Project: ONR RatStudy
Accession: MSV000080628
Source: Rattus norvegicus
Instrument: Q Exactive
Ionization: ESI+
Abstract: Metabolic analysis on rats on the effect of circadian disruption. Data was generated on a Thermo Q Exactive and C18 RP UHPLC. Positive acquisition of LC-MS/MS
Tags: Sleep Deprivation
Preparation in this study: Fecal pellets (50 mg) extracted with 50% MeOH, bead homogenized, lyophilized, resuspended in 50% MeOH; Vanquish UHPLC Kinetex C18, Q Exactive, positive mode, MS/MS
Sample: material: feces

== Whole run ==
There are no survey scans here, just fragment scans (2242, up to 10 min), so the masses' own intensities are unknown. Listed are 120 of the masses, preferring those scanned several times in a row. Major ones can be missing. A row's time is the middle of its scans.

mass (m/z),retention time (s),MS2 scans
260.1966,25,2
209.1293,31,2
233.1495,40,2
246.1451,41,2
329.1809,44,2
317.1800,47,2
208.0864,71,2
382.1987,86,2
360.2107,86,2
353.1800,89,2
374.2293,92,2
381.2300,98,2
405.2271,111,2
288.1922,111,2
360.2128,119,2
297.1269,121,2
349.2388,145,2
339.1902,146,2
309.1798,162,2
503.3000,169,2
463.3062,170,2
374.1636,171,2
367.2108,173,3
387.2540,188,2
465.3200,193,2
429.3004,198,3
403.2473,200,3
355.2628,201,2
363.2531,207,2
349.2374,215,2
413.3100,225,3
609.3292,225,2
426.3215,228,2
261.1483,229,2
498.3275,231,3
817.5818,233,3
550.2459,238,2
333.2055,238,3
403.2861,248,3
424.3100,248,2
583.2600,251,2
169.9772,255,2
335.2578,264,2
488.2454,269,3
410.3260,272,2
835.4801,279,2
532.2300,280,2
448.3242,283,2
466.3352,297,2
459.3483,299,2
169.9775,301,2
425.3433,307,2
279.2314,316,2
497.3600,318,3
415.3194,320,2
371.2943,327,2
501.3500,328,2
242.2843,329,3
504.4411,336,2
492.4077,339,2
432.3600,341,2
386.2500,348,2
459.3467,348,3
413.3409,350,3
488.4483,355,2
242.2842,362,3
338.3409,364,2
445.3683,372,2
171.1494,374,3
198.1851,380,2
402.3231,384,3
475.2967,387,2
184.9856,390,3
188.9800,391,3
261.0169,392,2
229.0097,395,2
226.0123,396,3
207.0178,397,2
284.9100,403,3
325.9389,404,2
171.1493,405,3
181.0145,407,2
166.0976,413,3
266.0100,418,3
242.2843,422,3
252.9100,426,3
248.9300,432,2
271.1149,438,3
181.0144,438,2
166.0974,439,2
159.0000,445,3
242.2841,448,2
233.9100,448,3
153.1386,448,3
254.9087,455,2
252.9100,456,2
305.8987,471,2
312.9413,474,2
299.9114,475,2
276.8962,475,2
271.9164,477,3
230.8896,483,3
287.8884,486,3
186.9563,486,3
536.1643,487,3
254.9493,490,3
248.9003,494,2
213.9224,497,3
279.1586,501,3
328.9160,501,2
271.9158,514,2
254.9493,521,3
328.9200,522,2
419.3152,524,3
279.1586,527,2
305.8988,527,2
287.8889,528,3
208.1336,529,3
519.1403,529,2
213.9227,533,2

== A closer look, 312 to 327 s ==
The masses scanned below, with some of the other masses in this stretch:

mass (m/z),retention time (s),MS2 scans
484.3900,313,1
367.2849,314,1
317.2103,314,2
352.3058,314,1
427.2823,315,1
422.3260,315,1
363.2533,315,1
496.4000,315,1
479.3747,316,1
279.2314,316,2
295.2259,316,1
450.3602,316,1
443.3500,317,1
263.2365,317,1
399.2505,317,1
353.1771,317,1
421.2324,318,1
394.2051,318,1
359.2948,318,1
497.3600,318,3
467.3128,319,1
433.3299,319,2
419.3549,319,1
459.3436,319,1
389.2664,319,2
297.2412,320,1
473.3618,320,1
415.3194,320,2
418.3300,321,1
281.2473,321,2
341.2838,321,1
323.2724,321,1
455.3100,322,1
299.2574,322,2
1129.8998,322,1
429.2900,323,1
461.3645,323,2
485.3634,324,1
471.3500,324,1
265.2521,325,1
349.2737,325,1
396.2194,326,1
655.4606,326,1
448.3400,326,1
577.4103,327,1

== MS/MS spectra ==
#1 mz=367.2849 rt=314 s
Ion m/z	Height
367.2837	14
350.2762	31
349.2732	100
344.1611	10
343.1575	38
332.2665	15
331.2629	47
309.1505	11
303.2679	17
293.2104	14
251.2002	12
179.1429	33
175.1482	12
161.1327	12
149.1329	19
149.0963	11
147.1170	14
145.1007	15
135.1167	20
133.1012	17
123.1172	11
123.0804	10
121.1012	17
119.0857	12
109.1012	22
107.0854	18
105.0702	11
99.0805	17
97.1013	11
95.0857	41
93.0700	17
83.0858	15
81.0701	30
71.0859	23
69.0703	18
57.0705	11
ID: Ion C22H39O4+, likely [M+H]+ of C22H38O4; structure open.
Peak formulas, by exact mass:
367.2837 = precursor
349.2732 = C22H37O3+ loss of H2O
331.2629 = C22H35O2+ loss of 2 H2O
303.2679 = C21H35O+ loss of CH2O2 + H2O
293.2104 = C18H29O3+ loss of C4H10O
251.2002 = C16H27O2+
179.1429 = C12H19O+
175.1482 = C13H19+
161.1327 = C12H17+
149.1329 = C11H17+
149.0963 = C10H13O+
147.1170 = C11H15+
145.1007 = C11H13+
135.1167 = C10H15+
133.1012 = C10H13+
123.1172 = C9H15+
123.0804 = C8H11O+
119.0857 = C9H11+
109.1012 = C8H13+
107.0854 = C8H11+
105.0702 = C8H9+
99.0805 = C6H11O+
97.1013 = C7H13+
95.0857 = C7H11+
93.0700 = C7H9+
83.0858 = C6H11+
81.0701 = C6H9+
71.0859 = C5H11+
69.0703 = C5H9+
57.0705 = C4H9+

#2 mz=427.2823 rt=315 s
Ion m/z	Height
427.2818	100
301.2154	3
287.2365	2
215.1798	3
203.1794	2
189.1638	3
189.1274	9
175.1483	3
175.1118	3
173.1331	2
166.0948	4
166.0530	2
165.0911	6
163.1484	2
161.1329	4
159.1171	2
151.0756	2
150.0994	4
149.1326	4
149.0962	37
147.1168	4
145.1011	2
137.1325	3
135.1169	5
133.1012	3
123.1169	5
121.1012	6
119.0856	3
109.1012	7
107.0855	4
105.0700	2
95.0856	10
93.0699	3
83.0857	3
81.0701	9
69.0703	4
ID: Ion C25H40NaO4+, likely [M+Na]+ of C25H40O4; structure open.
Peak formulas, by exact mass:
427.2818 = precursor
215.1798 = C16H23+
203.1794 = C15H23+
189.1638 = C14H21+
189.1274 = C13H17O+
175.1483 = C13H19+
175.1118 = C12H15O+
173.1331 = C13H17+
165.0911 = C10H13O2+
163.1484 = C12H19+
161.1329 = C12H17+
159.1171 = C12H15+
151.0756 = C9H11O2+
149.1326 = C11H17+
149.0962 = C10H13O+
147.1168 = C11H15+
145.1011 = C11H13+
137.1325 = C10H17+
135.1169 = C10H15+
133.1012 = C10H13+
123.1169 = C9H15+
119.0856 = C9H11+
109.1012 = C8H13+
107.0855 = C8H11+
105.0700 = C8H9+
95.0856 = C7H11+
93.0699 = C7H9+
83.0857 = C6H11+
81.0701 = C6H9+
69.0703 = C5H9+

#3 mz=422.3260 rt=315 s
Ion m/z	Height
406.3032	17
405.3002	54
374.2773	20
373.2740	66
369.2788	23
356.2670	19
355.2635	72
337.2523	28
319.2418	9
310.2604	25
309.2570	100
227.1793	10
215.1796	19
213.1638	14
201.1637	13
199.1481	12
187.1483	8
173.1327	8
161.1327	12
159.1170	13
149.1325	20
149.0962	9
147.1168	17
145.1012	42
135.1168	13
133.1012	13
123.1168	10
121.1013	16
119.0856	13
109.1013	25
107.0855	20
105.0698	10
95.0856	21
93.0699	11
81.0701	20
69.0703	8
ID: Elutes with scan 2, and the two masses fit one molecule, C25H40O4, as [M+Na]+ there and [M+NH4]+ here. That would make the ion C25H44NO4+.
Peak formulas, by exact mass:
405.3002 = C25H41O4+ loss of NH3
373.2740 = C24H37O3+
369.2788 = C25H37O2+ loss of 2 H2O + NH3
355.2635 = C24H35O2+
337.2523 = C24H33O+
319.2418 = C24H31+
309.2570 = C23H33+
227.1793 = C17H23+
215.1796 = C16H23+
213.1638 = C16H21+
201.1637 = C15H21+
199.1481 = C15H19+
187.1483 = C14H19+
173.1327 = C13H17+
161.1327 = C12H17+
159.1170 = C12H15+
149.1325 = C11H17+
149.0962 = C10H13O+
147.1168 = C11H15+
145.1012 = C11H13+
135.1168 = C10H15+
133.1012 = C10H13+
123.1168 = C9H15+
119.0856 = C9H11+
109.1013 = C8H13+
107.0855 = C8H11+
105.0698 = C8H9+
95.0856 = C7H11+
93.0699 = C7H9+
81.0701 = C6H9+
69.0703 = C5H9+

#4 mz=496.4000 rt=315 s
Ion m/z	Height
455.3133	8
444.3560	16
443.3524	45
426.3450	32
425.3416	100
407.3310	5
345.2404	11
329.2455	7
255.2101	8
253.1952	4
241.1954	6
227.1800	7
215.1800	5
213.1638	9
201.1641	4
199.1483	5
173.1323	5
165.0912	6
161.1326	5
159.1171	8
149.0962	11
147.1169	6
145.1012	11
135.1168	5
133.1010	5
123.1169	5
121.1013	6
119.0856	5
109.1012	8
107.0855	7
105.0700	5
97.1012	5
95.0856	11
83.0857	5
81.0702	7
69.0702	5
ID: Ion C29H54NO5+, likely [M+NH4]+ of C29H50O5; structure open. Class: Steroids and steroid derivatives.
Peak formulas, by exact mass:
443.3524 = C29H47O3+ loss of 2 H2O + NH3
425.3416 = C29H45O2+
407.3310 = C29H43O+
255.2101 = C19H27+
253.1952 = C19H25+
241.1954 = C18H25+
227.1800 = C17H23+
215.1800 = C16H23+
213.1638 = C16H21+
201.1641 = C15H21+
199.1483 = C15H19+
173.1323 = C13H17+
165.0912 = C10H13O2+
161.1326 = C12H17+
159.1171 = C12H15+
149.0962 = C10H13O+
147.1169 = C11H15+
145.1012 = C11H13+
135.1168 = C10H15+
133.1010 = C10H13+
123.1169 = C9H15+
119.0856 = C9H11+
109.1012 = C8H13+
107.0855 = C8H11+
105.0700 = C8H9+
97.1012 = C7H13+
95.0856 = C7H11+
83.0857 = C6H11+
81.0702 = C6H9+
69.0702 = C5H9+

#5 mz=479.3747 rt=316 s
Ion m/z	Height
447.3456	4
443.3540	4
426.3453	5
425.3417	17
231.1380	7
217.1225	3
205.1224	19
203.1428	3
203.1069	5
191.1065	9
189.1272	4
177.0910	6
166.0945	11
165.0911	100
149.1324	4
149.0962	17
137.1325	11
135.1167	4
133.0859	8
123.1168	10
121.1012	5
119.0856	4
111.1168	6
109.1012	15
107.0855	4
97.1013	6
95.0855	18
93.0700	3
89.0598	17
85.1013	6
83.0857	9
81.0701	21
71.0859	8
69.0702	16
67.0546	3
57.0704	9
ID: Appears at about the same time as scan 4, and together they fit one molecule, C29H50O5, as [M+NH4]+ there and [M+H]+ here. So this ion is probably C29H51O5+.
Peak formulas, by exact mass:
447.3456 = C28H47O4+ loss of CH4O
425.3417 = C29H45O2+ loss of 3 H2O
231.1380 = C15H19O2+
205.1224 = C13H17O2+
203.1069 = C13H15O2+
191.1065 = C12H15O2+
177.0910 = C11H13O2+
165.0911 = C10H13O2+
149.0962 = C10H13O+
137.1325 = C10H17+
135.1167 = C10H15+
123.1168 = C9H15+
119.0856 = C9H11+
111.1168 = C8H15+
109.1012 = C8H13+
97.1013 = C7H13+
95.0855 = C7H11+
85.1013 = C6H13+
83.0857 = C6H11+
81.0701 = C6H9+
71.0859 = C5H11+
69.0702 = C5H9+
57.0704 = C4H9+

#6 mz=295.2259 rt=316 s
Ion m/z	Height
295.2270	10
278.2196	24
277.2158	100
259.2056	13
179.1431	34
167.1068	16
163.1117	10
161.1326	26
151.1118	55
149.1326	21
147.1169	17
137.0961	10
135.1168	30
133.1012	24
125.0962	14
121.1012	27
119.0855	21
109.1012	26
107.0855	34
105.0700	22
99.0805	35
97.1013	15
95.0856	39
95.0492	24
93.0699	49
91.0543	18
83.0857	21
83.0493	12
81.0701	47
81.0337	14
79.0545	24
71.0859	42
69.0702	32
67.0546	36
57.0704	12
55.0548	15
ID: Ion C18H31O3+, likely [M+H]+ of C18H30O3; structure open. Class: Fatty Acyls.
Peak formulas, by exact mass:
295.2270 = precursor
277.2158 = C18H29O2+ loss of H2O
259.2056 = C18H27O+ loss of 2 H2O
179.1431 = C12H19O+
167.1068 = C10H15O2+
163.1117 = C11H15O+
161.1326 = C12H17+
151.1118 = C10H15O+
149.1326 = C11H17+
147.1169 = C11H15+
137.0961 = C9H13O+
135.1168 = C10H15+
133.1012 = C10H13+
125.0962 = C8H13O+
119.0855 = C9H11+
109.1012 = C8H13+
107.0855 = C8H11+
105.0700 = C8H9+
99.0805 = C6H11O+
97.1013 = C7H13+
95.0856 = C7H11+
95.0492 = C6H7O+
93.0699 = C7H9+
91.0543 = C7H7+
83.0857 = C6H11+
83.0493 = C5H7O+
81.0701 = C6H9+
81.0337 = C5H5O+
79.0545 = C6H7+
71.0859 = C5H11+
69.0702 = C5H9+
67.0546 = C5H7+
57.0704 = C4H9+
55.0548 = C4H7+

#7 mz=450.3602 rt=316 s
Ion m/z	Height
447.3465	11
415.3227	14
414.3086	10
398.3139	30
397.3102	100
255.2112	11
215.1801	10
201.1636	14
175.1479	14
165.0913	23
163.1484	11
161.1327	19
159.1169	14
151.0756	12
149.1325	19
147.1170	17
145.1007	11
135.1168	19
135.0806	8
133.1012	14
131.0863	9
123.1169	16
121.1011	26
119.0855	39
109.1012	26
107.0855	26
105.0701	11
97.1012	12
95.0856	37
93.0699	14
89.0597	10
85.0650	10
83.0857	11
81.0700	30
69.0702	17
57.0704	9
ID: Ion formula probably C27H48NO4+.
Peak formulas, by exact mass:
415.3227 = C27H43O3+ loss of H2O + NH3
397.3102 = C27H41O2+ loss of 2 H2O + NH3
215.1801 = C16H23+
201.1636 = C15H21+
175.1479 = C13H19+
165.0913 = C10H13O2+
163.1484 = C12H19+
161.1327 = C12H17+
159.1169 = C12H15+
151.0756 = C9H11O2+
149.1325 = C11H17+
147.1170 = C11H15+
145.1007 = C11H13+
135.1168 = C10H15+
135.0806 = C9H11O+
133.1012 = C10H13+
131.0863 = C10H11+
123.1169 = C9H15+
119.0855 = C9H11+
109.1012 = C8H13+
107.0855 = C8H11+
105.0701 = C8H9+
97.1012 = C7H13+
95.0856 = C7H11+
93.0699 = C7H9+
85.0650 = C5H9O+
83.0857 = C6H11+
81.0700 = C6H9+
69.0702 = C5H9+
57.0704 = C4H9+

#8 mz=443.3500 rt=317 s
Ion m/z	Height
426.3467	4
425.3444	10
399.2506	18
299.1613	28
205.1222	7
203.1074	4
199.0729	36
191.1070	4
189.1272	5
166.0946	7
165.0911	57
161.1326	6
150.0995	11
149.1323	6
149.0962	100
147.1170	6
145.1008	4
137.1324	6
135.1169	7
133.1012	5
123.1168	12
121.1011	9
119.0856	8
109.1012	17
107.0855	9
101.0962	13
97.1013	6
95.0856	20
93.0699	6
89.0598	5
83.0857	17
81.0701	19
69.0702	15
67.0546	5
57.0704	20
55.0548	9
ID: Comes out with scan 4, and together they fit one molecule, C29H50O5, as [M+NH4]+ there and [M+H-2H2O]+ here. That would make the ion C29H47O3+.
Peak formulas, by exact mass:
205.1222 = C13H17O2+
203.1074 = C13H15O2+
191.1070 = C12H15O2+
189.1272 = C13H17O+
165.0911 = C10H13O2+
161.1326 = C12H17+
149.1323 = C11H17+
149.0962 = C10H13O+
147.1170 = C11H15+
145.1008 = C11H13+
137.1324 = C10H17+
135.1169 = C10H15+
133.1012 = C10H13+
123.1168 = C9H15+
119.0856 = C9H11+
109.1012 = C8H13+
107.0855 = C8H11+
101.0962 = C6H13O+
97.1013 = C7H13+
95.0856 = C7H11+
93.0699 = C7H9+
83.0857 = C6H11+
81.0701 = C6H9+
69.0702 = C5H9+
67.0546 = C5H7+
57.0704 = C4H9+
55.0548 = C4H7+
Structure candidates for C29H46O3 [M+H]+, most likely first:
CC(C)=CCCC(C)=CCCC(C)=CCCC(C)(O)CCc1c(C)c(O)c(C)c(C)c1O: 11%
CC(=CCCC1(C)CCc2c(C)c(O)c(C)c(C)c2O1)CCC=C(C)CCCC(C)(C)O (in silico): 3%
something else: 86%

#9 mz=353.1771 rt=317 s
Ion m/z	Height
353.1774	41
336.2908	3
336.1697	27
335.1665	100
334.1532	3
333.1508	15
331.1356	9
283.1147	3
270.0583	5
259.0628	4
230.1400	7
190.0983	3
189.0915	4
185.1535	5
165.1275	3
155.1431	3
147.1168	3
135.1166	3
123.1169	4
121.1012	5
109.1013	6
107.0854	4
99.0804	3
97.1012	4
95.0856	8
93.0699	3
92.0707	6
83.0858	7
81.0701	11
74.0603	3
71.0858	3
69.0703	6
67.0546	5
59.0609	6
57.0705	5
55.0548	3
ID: Formula only (level 4): ion C20H22FN4O+; adduct uncertain.
Peak formulas, by exact mass:
353.1774 = precursor
335.1665 = C20H20FN4+ loss of H2O
123.1169 = C9H15+
109.1013 = C8H13+
107.0854 = C8H11+
95.0856 = C7H11+
83.0858 = C6H11+
81.0701 = C6H9+
69.0703 = C5H9+
67.0546 = C5H7+
59.0609 = C2H7N2+
57.0705 = C4H9+

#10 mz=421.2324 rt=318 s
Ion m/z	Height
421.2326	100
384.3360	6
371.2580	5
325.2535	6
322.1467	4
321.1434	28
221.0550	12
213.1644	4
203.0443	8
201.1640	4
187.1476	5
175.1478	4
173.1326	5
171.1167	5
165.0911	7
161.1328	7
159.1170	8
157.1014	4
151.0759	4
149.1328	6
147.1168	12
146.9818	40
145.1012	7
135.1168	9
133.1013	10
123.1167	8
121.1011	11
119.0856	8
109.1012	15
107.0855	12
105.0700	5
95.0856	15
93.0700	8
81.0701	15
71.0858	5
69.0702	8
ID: [M+Na]+ of C18H39O7P: Tri(butoxyethyl)phosphate, CCCCOCCOP(=O)(OCCOCCCC)OCCOCCCC. A better scan would help confirm this.
Peak formulas, by exact mass:
421.2326 = precursor
321.1434 = C12H27NaO6P+
221.0550 = C6H15NaO5P+
213.1644 = C16H21+
203.0443 = C6H13NaO4P+
201.1640 = C15H21+
187.1476 = C14H19+
175.1478 = C13H19+
173.1326 = C13H17+
171.1167 = C13H15+
165.0911 = C10H13O2+
161.1328 = C12H17+
159.1170 = C12H15+
157.1014 = C12H13+
151.0759 = C9H11O2+
149.1328 = C11H17+
147.1168 = C11H15+
146.9818 = C2H5NaO4P+
145.1012 = C11H13+
135.1168 = C10H15+
133.1013 = C10H13+
123.1167 = C9H15+
119.0856 = C9H11+
109.1012 = C8H13+
107.0855 = C8H11+
105.0700 = C8H9+
95.0856 = C7H11+
93.0700 = C7H9+
81.0701 = C6H9+
71.0858 = C5H11+
69.0702 = C5H9+
Structure candidates for C18H39O7P [M+Na]+, most likely first:
Tri(butoxyethyl)phosphate, CCCCOCCOP(=O)(OCCOCCCC)OCCOCCCC: 93%
something else: 7%

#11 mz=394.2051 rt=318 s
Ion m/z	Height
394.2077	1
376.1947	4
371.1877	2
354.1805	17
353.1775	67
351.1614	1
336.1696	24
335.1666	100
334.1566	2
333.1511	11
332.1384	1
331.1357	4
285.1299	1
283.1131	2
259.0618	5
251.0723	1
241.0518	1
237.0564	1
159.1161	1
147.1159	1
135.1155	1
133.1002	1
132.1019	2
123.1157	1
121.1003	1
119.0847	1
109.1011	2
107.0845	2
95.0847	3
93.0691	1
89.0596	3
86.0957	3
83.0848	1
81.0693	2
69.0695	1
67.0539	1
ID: Ranked ion formulas (unconfirmed): C21H32NO4S+, score 0.40.

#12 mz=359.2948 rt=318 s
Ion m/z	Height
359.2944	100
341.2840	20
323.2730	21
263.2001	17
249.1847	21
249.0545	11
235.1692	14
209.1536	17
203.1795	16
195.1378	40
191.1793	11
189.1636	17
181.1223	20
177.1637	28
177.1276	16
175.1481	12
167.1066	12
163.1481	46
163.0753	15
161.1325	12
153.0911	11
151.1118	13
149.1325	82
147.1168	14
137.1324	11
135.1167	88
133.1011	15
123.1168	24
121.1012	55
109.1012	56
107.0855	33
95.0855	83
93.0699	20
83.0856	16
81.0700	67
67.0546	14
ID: The ion is C24H39O2+.
Peak formulas, by exact mass:
359.2944 = precursor
341.2840 = C24H37O+ loss of H2O
323.2730 = C24H35+ loss of 2 H2O
263.2001 = C17H27O2+ loss of C7H12
249.1847 = C16H25O2+
235.1692 = C15H23O2+
209.1536 = C13H21O2+
203.1795 = C15H23+
195.1378 = C12H19O2+
191.1793 = C14H23+
189.1636 = C14H21+
181.1223 = C11H17O2+
177.1637 = C13H21+
177.1276 = C12H17O+
175.1481 = C13H19+
167.1066 = C10H15O2+
163.1481 = C12H19+
163.0753 = C10H11O2+
161.1325 = C12H17+
153.0911 = C9H13O2+
151.1118 = C10H15O+
149.1325 = C11H17+
147.1168 = C11H15+
137.1324 = C10H17+
135.1167 = C10H15+
133.1011 = C10H13+
123.1168 = C9H15+
109.1012 = C8H13+
107.0855 = C8H11+
95.0855 = C7H11+
93.0699 = C7H9+
83.0856 = C6H11+
81.0700 = C6H9+
67.0546 = C5H7+

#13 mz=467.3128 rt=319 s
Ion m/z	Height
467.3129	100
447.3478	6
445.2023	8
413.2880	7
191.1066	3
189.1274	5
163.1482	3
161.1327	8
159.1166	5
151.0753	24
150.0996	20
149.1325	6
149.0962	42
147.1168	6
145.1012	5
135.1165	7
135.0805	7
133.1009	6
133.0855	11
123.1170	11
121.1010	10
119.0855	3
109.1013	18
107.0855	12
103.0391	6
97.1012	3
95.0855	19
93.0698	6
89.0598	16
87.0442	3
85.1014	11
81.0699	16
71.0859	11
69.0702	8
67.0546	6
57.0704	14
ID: Ion formula probably C28H44NaO4+. Another ion of the same compound would help confirm this.
Peak formulas, by exact mass:
467.3129 = precursor
191.1066 = C12H15O2+
189.1274 = C13H17O+
163.1482 = C12H19+
161.1327 = C12H17+
159.1166 = C12H15+
151.0753 = C9H11O2+
149.1325 = C11H17+
149.0962 = C10H13O+
147.1168 = C11H15+
145.1012 = C11H13+
135.1165 = C10H15+
135.0805 = C9H11O+
133.1009 = C10H13+
123.1170 = C9H15+
119.0855 = C9H11+
109.1013 = C8H13+
107.0855 = C8H11+
103.0391 = C4H7O3+
97.1012 = C7H13+
95.0855 = C7H11+
93.0698 = C7H9+
87.0442 = C4H7O2+
85.1014 = C6H13+
81.0699 = C6H9+
71.0859 = C5H11+
69.0702 = C5H9+
67.0546 = C5H7+
57.0704 = C4H9+

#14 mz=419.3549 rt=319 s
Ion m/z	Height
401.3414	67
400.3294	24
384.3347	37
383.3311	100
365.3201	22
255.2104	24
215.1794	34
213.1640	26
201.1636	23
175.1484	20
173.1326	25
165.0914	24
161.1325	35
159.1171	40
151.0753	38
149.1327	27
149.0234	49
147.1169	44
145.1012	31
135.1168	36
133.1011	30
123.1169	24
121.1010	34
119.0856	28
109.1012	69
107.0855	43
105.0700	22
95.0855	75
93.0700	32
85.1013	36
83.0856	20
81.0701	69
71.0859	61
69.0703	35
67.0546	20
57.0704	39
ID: The ion is C27H47O3+. Class: Steroids and steroid derivatives.
Peak formulas, by exact mass:
401.3414 = C27H45O2+ loss of H2O
383.3311 = C27H43O+ loss of 2 H2O
365.3201 = C27H41+ loss of 3 H2O
215.1794 = C16H23+
213.1640 = C16H21+
201.1636 = C15H21+
175.1484 = C13H19+
173.1326 = C13H17+
165.0914 = C10H13O2+
161.1325 = C12H17+
159.1171 = C12H15+
151.0753 = C9H11O2+
149.1327 = C11H17+
147.1169 = C11H15+
145.1012 = C11H13+
135.1168 = C10H15+
133.1011 = C10H13+
123.1169 = C9H15+
119.0856 = C9H11+
109.1012 = C8H13+
107.0855 = C8H11+
105.0700 = C8H9+
95.0855 = C7H11+
93.0700 = C7H9+
85.1013 = C6H13+
83.0856 = C6H11+
81.0701 = C6H9+
71.0859 = C5H11+
69.0703 = C5H9+
67.0546 = C5H7+
57.0704 = C4H9+

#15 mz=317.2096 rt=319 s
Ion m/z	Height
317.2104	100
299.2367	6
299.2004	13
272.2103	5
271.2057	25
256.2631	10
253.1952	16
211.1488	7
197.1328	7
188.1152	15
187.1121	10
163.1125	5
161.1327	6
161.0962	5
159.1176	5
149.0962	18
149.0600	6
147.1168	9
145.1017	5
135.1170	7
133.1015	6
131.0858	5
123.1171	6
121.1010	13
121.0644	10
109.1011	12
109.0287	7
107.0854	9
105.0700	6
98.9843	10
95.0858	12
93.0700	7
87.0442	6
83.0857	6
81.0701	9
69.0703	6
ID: Elutes with scan 6, and the two masses fit one molecule, C18H30O3, as [M+H]+ there and [M+Na]+ here. So this ion is probably C18H30NaO3+.
Peak formulas, by exact mass:
317.2104 = precursor
211.1488 = C16H19+
197.1328 = C15H17+
163.1125 = C11H15O+
161.1327 = C12H17+
161.0962 = C11H13O+
159.1176 = C12H15+
149.0962 = C10H13O+
149.0600 = C9H9O2+
147.1168 = C11H15+
145.1017 = C11H13+
135.1170 = C10H15+
133.1015 = C10H13+
131.0858 = C10H11+
123.1171 = C9H15+
121.0644 = C8H9O+
109.1011 = C8H13+
109.0287 = C6H5O2+
107.0854 = C8H11+
105.0700 = C8H9+
95.0858 = C7H11+
93.0700 = C7H9+
87.0442 = C4H7O2+
83.0857 = C6H11+
81.0701 = C6H9+
69.0703 = C5H9+

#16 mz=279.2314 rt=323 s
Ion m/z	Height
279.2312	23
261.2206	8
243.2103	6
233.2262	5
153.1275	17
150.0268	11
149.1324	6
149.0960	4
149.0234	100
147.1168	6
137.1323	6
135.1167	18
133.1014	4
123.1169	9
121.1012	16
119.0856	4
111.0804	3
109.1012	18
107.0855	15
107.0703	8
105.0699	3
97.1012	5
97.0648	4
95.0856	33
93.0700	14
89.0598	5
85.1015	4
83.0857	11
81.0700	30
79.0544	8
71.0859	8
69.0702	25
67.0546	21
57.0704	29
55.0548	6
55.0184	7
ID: The ion is C18H31O2+. Class: Fatty Acyls.
Peak formulas, by exact mass:
279.2312 = precursor
261.2206 = C18H29O+ loss of H2O
243.2103 = C18H27+ loss of 2 H2O
233.2262 = C17H29+ loss of CH2O2
153.1275 = C10H17O+
149.1324 = C11H17+
147.1168 = C11H15+
137.1323 = C10H17+
135.1167 = C10H15+
133.1014 = C10H13+
123.1169 = C9H15+
109.1012 = C8H13+
107.0855 = C8H11+
97.1012 = C7H13+
95.0856 = C7H11+
93.0700 = C7H9+
85.1015 = C6H13+
83.0857 = C6H11+
81.0700 = C6H9+
79.0544 = C6H7+
71.0859 = C5H11+
69.0702 = C5H9+
67.0546 = C5H7+
57.0704 = C4H9+
55.0548 = C4H7+
55.0184 = C3H3O+

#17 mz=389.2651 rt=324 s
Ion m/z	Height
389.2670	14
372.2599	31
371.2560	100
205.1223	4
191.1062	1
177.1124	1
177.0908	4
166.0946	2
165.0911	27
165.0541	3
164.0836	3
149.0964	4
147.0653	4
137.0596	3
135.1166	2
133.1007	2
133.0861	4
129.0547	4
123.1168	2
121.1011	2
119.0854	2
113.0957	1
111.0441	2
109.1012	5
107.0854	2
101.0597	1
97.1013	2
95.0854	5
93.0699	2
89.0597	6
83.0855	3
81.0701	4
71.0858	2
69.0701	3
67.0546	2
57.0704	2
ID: Ion C22H38NaO4+, likely [M+Na]+ of C22H38O4; structure open. A better scan would help confirm this.
Peak formulas, by exact mass:
389.2670 = precursor
371.2560 = C22H36NaO3+ loss of H2O
177.0908 = C11H13O2+
165.0911 = C10H13O2+
129.0547 = C6H9O3+
109.1012 = C8H13+
95.0854 = C7H11+
81.0701 = C6H9+
Structure candidates for C22H38O4 [M+Na]+, most likely first:
C=CC(O)(CC=CC1C(O)CC(=O)C1CCCCCCCO)CCCC: 16%
CCCCCC(O)C=CC1C(CCCCCCC(=O)O)=C(CC)CC1O: 5%
7-[2-(3-hydroxydec-1-enyl)-5-oxocyclopentyl]heptanoic acid, CCCCCCCC(O)C=CC1CCC(=O)C1CCCCCCC(=O)O: 4%
CCCCC(C)(O)CC=CC1C(O)CC(=O)C1CCCCCCC(C)=O: 3%
something else: 72%

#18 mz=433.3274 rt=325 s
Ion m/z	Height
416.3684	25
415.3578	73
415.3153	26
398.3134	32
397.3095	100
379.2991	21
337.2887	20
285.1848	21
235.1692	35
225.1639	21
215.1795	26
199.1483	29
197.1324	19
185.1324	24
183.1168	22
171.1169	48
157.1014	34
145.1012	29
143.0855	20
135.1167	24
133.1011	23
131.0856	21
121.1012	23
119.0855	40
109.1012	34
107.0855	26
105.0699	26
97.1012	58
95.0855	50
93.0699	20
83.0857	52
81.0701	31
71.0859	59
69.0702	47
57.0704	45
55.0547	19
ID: Mass differences fit H2O to 415.3153. Fragments with one fitting formula: 171.1169 C13H15+, 157.1014 C12H13+, 145.1012 C11H13+, 143.0855 C11H11+, 135.1167 C10H15+, 133.1011 C10H13+, 131.0856 C10H11+, 119.0855 C9H11+, 109.1012 C8H13+, 107.0855 C8H11+, 105.0699 C8H9+, 97.1012 C7H13+, 95.0855 C7H11+, 93.0699 C7H9+, 83.0857 C6H11+, 81.0701 C6H9+, 71.0859 C5H11+, 69.0702 C5H9+, 57.0704 C4H9+, 55.0547 C4H7+.

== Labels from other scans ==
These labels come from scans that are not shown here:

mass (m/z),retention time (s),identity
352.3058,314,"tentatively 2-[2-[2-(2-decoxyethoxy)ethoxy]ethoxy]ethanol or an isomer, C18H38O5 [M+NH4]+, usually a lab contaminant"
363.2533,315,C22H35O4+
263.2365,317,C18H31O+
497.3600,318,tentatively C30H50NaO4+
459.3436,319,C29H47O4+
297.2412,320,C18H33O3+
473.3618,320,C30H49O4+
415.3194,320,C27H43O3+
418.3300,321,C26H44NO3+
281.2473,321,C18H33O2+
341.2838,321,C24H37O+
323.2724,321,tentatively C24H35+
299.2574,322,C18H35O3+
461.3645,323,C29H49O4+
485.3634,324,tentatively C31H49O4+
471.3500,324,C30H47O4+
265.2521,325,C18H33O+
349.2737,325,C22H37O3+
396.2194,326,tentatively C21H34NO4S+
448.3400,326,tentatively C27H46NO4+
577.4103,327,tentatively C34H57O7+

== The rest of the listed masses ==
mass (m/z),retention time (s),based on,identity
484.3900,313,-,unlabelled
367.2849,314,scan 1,probably C22H38O4 [M+H]+
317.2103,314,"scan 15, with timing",probably [M+Na]+ of the molecule that gives 295.2259 (C18H30O3)
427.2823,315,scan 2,probably C25H40O4 [M+Na]+
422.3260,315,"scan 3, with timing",probably [M+NH4]+ of the molecule that gives 427.2823 (C25H40O4)
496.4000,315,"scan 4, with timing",probably [M+NH4]+ of the molecule that gives 479.3747 (C29H50O5)
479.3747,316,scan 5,probably C29H50O5 [M+H]+
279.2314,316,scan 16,C18H31O2+
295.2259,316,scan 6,probably C18H30O3 [M+H]+
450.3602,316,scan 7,tentatively C27H48NO4+
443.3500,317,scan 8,tentatively C29H47O3+
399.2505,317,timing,"probably [M+H]+ of the molecule that gives 421.2324 (likely Tri(butoxyethyl)phosphate), usually a lab contaminant"
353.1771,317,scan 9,C20H22FN4O+
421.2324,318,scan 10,"likely Tri(butoxyethyl)phosphate, C18H39O7P [M+Na]+, usually a lab contaminant"
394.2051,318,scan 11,unlabelled
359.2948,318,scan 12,C24H39O2+
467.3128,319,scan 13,tentatively C28H44NaO4+
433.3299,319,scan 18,unlabelled
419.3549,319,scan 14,C27H47O3+
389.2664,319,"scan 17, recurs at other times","probably C22H38O4 [M+Na]+ (perhaps background, or a peak's tail)"
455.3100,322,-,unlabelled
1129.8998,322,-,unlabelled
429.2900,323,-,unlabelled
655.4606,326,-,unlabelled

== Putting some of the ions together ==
- At 315 s, 2 masses probably come from one molecule, C25H40O4: 427.2823 [M+Na]+ and 422.3260 [M+NH4]+.
- At 316 s, 2 masses probably come from one molecule, C29H50O5: 479.3747 [M+H]+ and 496.4000 [M+NH4]+.
- At 316 s, 2 masses probably come from one molecule, C18H30O3: 295.2259 [M+H]+ and 317.2103 [M+Na]+.
- At 318 s, 2 masses probably come from one molecule, likely Tri(butoxyethyl)phosphate (C18H39O7P), usually a lab contaminant: 421.2324 [M+Na]+ and 399.2505 [M+H]+.